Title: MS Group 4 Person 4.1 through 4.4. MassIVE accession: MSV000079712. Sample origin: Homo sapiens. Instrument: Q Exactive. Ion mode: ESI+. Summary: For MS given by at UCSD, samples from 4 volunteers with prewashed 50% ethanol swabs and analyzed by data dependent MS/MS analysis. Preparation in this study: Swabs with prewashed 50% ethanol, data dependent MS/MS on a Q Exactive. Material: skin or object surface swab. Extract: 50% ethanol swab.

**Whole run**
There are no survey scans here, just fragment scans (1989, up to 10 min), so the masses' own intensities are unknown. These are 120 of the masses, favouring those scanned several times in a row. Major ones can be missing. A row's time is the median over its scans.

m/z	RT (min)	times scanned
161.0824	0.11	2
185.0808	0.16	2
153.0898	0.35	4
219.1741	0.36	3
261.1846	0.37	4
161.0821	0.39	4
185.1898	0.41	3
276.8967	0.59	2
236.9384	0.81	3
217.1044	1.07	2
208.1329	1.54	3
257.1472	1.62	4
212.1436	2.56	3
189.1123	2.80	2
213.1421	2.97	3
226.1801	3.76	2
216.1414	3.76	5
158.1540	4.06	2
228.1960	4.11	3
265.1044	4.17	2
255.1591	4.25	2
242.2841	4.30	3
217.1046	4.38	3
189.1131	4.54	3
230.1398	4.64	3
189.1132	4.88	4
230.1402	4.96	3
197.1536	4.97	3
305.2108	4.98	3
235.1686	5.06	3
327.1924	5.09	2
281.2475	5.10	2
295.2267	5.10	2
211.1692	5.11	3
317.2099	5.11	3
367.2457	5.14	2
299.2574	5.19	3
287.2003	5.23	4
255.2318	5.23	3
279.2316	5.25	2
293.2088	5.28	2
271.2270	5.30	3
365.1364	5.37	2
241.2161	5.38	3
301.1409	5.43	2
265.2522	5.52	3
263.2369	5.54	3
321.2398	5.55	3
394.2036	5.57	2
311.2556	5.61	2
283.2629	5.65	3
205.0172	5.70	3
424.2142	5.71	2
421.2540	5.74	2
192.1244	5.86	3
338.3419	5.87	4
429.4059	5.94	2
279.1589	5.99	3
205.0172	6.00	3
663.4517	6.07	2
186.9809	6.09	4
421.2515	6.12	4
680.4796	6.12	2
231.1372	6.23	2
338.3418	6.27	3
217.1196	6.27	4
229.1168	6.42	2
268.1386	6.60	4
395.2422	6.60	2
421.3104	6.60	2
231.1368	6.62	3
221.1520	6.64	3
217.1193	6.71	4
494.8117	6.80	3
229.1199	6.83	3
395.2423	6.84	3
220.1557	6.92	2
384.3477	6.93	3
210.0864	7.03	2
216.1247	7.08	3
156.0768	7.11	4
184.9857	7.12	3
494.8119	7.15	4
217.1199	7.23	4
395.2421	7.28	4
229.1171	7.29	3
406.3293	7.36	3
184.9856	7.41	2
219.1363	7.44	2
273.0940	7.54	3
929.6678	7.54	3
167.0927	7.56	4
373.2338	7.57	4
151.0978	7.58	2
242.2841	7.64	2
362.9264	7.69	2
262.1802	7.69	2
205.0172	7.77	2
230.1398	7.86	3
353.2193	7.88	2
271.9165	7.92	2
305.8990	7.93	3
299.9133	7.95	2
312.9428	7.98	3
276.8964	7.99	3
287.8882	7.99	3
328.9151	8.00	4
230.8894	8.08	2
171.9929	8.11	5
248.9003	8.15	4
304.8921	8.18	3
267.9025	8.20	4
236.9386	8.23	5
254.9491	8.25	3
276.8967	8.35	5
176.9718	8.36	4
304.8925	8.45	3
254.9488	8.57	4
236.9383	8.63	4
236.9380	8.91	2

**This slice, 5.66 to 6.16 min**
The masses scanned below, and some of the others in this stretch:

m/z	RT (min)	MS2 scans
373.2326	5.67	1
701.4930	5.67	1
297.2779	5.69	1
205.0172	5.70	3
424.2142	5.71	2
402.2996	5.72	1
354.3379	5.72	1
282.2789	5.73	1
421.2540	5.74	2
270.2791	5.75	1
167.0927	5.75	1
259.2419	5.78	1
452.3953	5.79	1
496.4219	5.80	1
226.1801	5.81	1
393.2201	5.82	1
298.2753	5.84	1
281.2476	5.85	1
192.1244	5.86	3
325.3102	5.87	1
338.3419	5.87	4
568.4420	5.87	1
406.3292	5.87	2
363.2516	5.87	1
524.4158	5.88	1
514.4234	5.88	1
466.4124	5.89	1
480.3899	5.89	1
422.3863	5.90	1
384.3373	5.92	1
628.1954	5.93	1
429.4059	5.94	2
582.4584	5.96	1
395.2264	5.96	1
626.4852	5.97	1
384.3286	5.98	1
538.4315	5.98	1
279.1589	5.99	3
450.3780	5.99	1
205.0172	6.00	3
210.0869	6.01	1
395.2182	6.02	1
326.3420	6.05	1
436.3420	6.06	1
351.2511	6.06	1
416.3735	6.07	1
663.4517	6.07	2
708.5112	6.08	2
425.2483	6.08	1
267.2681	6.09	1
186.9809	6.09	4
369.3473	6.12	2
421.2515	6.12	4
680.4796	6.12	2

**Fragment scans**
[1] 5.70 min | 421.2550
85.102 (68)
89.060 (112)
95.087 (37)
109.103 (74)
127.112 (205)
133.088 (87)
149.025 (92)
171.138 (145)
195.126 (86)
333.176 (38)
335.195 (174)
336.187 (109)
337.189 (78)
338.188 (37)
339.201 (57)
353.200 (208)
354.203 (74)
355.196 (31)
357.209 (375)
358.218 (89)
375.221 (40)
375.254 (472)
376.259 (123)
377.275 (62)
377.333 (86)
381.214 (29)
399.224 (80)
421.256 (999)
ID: Small ions: 95.087 C7H11+, 89.060 C4H9O2+. Often a marker: 89.060 (polyethylene glycol unit); isomers are possible.

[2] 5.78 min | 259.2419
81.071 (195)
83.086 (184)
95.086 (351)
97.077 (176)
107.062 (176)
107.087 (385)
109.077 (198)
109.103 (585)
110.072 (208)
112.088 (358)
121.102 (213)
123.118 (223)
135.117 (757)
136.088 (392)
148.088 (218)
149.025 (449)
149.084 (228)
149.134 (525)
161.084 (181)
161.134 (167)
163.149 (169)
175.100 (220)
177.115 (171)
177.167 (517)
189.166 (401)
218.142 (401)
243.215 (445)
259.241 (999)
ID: Small ions: 163.149 C12H19+, 135.117 C10H15+, 123.118 C9H15+, 121.102 C9H13+, 95.086 C7H11+, 83.086 C6H11+, 81.071 C6H9+.

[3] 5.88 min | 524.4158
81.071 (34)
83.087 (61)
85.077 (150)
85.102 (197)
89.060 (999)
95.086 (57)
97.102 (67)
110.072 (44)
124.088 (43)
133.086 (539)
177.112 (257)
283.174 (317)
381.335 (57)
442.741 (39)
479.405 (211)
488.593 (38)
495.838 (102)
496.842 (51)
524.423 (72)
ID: Best ion formula, uncertain: C27H58NO8+. Another ion of the same compound would help confirm this.
Peak assignments: 524.423 precursor; 97.102 C7H13+; 95.086 C7H11+; 85.102 C6H13+

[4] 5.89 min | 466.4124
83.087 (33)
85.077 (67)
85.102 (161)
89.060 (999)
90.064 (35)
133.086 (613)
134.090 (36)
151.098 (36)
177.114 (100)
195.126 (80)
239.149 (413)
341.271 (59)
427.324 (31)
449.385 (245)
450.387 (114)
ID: [M+NH4]+ of C25H52O6; a weak lead is CCCCCCCCCCCCCCCOCCOCCOCCOCCOCCO or something close to it. Likely class: Organooxygen compounds.
Peak assignments: 449.385 C25H53O6+; 85.102 C6H13+

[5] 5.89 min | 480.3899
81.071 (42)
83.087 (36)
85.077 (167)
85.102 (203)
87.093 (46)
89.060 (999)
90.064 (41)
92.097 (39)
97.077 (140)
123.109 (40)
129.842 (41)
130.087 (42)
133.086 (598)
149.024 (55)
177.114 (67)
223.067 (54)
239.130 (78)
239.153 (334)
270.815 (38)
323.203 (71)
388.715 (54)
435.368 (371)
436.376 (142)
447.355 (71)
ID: Best ion formula, uncertain: C25H54NO7+.
Peak assignments: 435.368 C24H51O6+; 239.153 C13H21NO3+•; 239.130 C13H19O4+; 85.102 C6H13+; 81.071 C6H9+

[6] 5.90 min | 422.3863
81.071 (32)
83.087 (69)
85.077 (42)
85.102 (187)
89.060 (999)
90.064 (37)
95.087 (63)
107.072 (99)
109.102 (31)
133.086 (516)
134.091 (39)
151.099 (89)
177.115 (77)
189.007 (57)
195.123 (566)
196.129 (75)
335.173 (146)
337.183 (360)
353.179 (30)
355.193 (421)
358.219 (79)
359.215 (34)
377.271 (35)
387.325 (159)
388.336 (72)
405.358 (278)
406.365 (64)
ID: Small ions: 151.099 C7H11N4+, 95.087 C7H11+, 89.060 C4H9O2+, 85.102 C6H13+. Often a marker: 89.060 (polyethylene glycol unit); isomers are possible.

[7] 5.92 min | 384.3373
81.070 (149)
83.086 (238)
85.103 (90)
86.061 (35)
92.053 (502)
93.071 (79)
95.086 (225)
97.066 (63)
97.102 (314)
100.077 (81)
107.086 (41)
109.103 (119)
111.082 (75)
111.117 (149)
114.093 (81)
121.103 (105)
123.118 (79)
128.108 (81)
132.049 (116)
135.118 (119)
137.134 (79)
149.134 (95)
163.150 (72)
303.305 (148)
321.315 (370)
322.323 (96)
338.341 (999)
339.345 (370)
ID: Small ions: 111.117 C8H15+, 97.102 C7H13+, 97.066 C6H9O+, 95.086 C7H11+, 83.086 C6H11+, 81.070 C6H9+.

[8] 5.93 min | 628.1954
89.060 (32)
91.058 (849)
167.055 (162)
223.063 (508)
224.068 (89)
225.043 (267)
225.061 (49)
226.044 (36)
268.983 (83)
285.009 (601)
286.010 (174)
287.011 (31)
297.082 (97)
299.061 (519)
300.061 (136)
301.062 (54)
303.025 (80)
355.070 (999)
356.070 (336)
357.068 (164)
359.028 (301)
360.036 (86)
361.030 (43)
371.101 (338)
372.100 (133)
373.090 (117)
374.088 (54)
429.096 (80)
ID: Reads as siloxane background ion.

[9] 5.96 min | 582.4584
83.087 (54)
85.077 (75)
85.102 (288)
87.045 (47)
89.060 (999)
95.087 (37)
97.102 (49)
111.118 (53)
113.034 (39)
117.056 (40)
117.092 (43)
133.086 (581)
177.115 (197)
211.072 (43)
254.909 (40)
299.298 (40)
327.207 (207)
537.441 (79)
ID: [M+NH4]+ of C30H60O9; a weak lead is CCCCCCCCCCCCCCCC(=O)OCCOCCOCCOCCOCCOCCOCCO or something close to it. Likely class: Fatty Acyls. This scan alone may not settle the call.
Peak assignments: 177.115 C11H15NO+•; 133.086 C6H13O3+; 117.092 C6H13O2+; 117.056 C5H9O3+; 97.102 C7H13+; 89.060 C4H9O2+; 87.045 C4H7O2+; 85.102 C6H13+; 83.087 C6H11+

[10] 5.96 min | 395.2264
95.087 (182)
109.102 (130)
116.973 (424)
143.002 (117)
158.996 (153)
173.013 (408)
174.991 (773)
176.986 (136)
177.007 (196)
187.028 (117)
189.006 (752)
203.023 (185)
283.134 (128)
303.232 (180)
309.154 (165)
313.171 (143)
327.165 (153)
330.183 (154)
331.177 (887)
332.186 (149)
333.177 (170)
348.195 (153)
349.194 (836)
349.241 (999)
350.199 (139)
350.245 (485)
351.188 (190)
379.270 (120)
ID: Precursor loses C5H8 to 327.165. Small ions: 109.102 C8H13+.

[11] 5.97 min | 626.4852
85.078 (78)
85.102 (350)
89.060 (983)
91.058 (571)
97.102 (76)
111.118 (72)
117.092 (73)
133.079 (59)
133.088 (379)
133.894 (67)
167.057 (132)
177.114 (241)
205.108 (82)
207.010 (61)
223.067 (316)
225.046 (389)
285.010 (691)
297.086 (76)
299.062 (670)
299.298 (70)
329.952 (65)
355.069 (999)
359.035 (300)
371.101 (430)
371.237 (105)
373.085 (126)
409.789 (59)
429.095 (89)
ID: Reads as siloxane background ion.

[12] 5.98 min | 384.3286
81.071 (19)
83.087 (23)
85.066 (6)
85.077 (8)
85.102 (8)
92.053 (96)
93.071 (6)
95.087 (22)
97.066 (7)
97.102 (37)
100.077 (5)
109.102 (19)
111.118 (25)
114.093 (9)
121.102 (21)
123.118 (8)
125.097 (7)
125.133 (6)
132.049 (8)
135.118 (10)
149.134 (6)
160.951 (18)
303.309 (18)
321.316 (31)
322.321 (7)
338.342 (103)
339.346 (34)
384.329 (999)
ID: Small ions: 135.118 C10H15+, 125.133 C9H17+, 125.097 C8H13O+, 123.118 C9H15+, 109.102 C8H13+, 97.102 C7H13+, 97.066 C6H9O+, 85.077 C4H9N2+, 85.066 C5H9O+.

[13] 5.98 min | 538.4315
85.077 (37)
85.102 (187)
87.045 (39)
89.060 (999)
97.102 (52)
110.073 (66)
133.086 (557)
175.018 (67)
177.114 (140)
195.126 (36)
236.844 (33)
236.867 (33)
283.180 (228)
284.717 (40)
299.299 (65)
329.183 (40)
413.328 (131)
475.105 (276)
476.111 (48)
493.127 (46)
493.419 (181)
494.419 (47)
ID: Best ion formula, uncertain: C28H60NO8+.
Peak assignments: 283.180 C15H25NO4+•; 97.102 C7H13+; 85.102 C6H13+

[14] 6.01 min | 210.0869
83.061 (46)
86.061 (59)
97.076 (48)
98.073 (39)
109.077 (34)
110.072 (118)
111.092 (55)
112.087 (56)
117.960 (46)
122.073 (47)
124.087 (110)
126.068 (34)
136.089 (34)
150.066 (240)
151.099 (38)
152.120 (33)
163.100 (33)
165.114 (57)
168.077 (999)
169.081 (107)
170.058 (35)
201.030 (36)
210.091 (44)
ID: Best ion formula, uncertain: C9H12N3O3+.
Peak assignments: 210.091 precursor; 168.077 C7H10N3O2+; 150.066 C7H8N3O+; 124.087 C6H10N3+; 112.087 C5H10N3+; 111.092 C6H11N2+; 110.072 C5H8N3+; 97.076 C5H9N2+; 86.061 C4H8NO+; 83.061 C4H7N2+

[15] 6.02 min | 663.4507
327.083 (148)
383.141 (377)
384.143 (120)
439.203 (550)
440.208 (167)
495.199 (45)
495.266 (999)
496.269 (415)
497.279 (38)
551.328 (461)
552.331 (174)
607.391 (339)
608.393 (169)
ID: [M+H]+, C42H63O4P, CC(C)(C)c1ccc(OP(=O)(Oc2ccc(C(C)(C)C)cc2C(C)(C)C)Oc2ccc(C(C)(C)C)cc2C(C)(C)C)c(C(C)(C)C)c1, Tris(2,4-di-tert-butylphenyl)phosphate [level 2]. Compound class: Organic acids and derivatives > Organic phosphoric acids and derivatives.
Peak assignments: 495.266 C30H40O4P+; 383.141 C22H24O4P+

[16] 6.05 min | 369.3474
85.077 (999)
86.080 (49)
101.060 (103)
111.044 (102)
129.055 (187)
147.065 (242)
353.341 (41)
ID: Best ion formula, uncertain: C22H45N2O2+.
Structure candidates for C22H44N2O2 [M+H]+, most likely first: CCCCCCCCCCCCCCCCCC(=O)NCCCC(N)=O (in silico), p=0.17; something else, p=0.83
Peak assignments: 111.044 C6H7O2+; 101.060 C5H9O2+; 85.077 C4H9N2+

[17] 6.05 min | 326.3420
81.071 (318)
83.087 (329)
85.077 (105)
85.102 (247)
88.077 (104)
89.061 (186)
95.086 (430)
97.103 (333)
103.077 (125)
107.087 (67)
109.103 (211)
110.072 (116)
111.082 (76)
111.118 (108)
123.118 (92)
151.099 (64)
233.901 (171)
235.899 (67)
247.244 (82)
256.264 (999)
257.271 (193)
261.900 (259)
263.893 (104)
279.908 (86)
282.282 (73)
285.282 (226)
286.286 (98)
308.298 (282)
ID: Small ions: 111.118 C8H15+, 107.087 C8H11+, 95.086 C7H11+, 89.061 C4H9O2+, 88.077 C4H10NO+, 85.077 C4H9N2+. Often a marker: 89.061 (polyethylene glycol unit); isomers are possible.

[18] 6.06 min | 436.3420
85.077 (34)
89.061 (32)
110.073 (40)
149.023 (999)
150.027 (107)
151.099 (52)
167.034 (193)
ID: Likely formula C26H42O4 ([M+NH4]+, ion C26H46NO4+). Likely class: Benzene and substituted derivatives.
Structure candidates for C26H42O4 [M+NH4]+, most likely first: Dinonyl phthalate, CCCCCCCCCOC(=O)c1ccccc1C(=O)OCCCCCCCCC, p=0.10; dinonan-2-yl benzene-1,3-dicarboxylate, CCCCCCCC(C)OC(=O)c1cccc(C(=O)OC(C)CCCCCCC)c1, p=0.03; Di(2,6-dimethyl-4-heptyl) phthalate, CC(C)CC(CC(C)C)OC(=O)c1ccccc1C(=O)OC(CC(C)C)CC(C)C, p=0.03; something else, p=0.84
Peak assignments: 167.034 C8H7O4+; 149.023 C8H5O3+

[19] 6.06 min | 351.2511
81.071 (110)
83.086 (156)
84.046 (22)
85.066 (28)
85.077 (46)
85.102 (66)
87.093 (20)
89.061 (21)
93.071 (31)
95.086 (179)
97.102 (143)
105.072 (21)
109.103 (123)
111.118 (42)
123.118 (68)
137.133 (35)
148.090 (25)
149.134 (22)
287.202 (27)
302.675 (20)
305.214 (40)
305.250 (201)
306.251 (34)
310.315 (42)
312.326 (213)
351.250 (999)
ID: Small ions: 149.134 C11H17+, 137.133 C10H17+, 123.118 C9H15+, 95.086 C7H11+, 93.071 C7H9+, 89.061 C4H9O2+, 85.102 C6H13+, 85.066 C5H9O+, 83.086 C6H11+.

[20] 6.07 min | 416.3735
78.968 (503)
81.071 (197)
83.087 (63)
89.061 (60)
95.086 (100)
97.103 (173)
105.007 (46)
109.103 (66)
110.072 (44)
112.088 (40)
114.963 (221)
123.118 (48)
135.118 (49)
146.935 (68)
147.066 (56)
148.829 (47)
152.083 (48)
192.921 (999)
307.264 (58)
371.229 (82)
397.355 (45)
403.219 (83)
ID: Best ion formula, uncertain: C24H50NO4+. Another ion of the same compound would help confirm this. Some main peaks are unassigned, so the spectrum may be mixed.

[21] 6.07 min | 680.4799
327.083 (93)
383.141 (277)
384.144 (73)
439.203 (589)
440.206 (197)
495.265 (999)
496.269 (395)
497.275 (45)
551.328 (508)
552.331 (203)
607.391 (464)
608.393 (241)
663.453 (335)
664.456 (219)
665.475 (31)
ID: Elutes with scan 15, and together they fit one molecule, C42H63O4P, as [M+H]+ there and [M+NH4]+ here. The ion is then C42H67NO4P+.

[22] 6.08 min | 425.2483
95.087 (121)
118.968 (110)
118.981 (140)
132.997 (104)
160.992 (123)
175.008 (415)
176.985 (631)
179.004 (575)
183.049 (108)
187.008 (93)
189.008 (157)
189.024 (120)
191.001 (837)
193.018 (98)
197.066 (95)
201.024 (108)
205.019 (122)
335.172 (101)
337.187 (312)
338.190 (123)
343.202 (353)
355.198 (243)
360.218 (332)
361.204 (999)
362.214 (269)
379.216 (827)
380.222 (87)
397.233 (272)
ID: Small ions: 95.087 C7H11+.

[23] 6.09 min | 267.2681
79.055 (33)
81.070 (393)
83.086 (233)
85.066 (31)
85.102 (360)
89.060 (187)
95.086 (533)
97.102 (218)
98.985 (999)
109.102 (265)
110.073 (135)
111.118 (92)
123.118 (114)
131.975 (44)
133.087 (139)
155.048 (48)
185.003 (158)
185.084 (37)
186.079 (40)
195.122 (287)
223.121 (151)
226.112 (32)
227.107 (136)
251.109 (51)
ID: The ion is C18H35O+.

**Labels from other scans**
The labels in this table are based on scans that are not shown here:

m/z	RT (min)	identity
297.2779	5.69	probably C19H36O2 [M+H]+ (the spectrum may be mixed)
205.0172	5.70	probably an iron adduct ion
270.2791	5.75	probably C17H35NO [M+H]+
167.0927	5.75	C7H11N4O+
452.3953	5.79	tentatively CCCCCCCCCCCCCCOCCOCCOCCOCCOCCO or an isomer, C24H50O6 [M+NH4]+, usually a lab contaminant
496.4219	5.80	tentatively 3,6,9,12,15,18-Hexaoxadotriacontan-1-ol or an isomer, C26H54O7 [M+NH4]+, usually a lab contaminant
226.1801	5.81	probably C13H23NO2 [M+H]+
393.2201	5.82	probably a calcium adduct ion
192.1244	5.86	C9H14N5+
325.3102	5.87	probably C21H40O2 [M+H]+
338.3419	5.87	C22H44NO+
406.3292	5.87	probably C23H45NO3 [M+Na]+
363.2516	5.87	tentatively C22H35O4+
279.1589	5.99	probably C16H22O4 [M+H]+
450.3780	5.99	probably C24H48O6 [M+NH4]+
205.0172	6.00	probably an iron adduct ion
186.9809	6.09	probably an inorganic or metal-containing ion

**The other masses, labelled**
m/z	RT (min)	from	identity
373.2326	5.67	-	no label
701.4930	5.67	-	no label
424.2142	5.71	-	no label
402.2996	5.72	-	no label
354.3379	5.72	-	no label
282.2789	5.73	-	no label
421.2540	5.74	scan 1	no label
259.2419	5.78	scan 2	no label
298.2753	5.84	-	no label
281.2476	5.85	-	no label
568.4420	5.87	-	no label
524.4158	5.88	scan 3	tentatively C27H58NO8+
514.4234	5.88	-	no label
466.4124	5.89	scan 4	tentatively CCCCCCCCCCCCCCCOCCOCCOCCOCCOCCO or an isomer, C25H52O6 [M+NH4]+, usually a lab contaminant
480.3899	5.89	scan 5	tentatively C25H54NO7+
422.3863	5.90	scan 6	no label
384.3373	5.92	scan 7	no label
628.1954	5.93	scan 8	probably a siloxane background ion
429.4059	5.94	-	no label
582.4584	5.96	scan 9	tentatively CCCCCCCCCCCCCCCC(=O)OCCOCCOCCOCCOCCOCCOCCO or an isomer, C30H60O9 [M+NH4]+, usually a lab contaminant
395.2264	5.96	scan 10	no label
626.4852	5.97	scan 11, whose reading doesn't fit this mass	no label
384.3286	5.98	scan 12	no label
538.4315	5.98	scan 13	tentatively C28H60NO8+
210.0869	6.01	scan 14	tentatively C9H12N3O3+
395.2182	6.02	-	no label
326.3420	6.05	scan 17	no label
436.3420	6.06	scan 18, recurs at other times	probably C26H42O4 [M+NH4]+ (perhaps background, or a peak's tail)
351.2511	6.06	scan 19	no label
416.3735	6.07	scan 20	tentatively C24H50NO4+ (the spectrum may be mixed)
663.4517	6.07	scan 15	putatively Tris(2,4-di-tert-butylphenyl)phosphate, C42H63O4P [M+H]+, usually a lab contaminant
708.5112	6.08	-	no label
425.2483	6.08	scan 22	no label
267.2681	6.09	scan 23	probably C18H35O+
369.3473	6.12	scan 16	tentatively C22H45N2O2+
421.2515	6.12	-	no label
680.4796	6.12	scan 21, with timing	probably [M+NH4]+ of the molecule that gives 663.4517 (putatively Tris(2,4-di-tert-butylphenyl)phosphate), usually a lab contaminant

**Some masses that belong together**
- At 6.07 min, 2 masses probably come from one molecule, putatively Tris(2,4-di-tert-butylphenyl)phosphate (C42H63O4P), usually a lab contaminant: 663.4517 [M+H]+ and 680.4796 [M+NH4]+.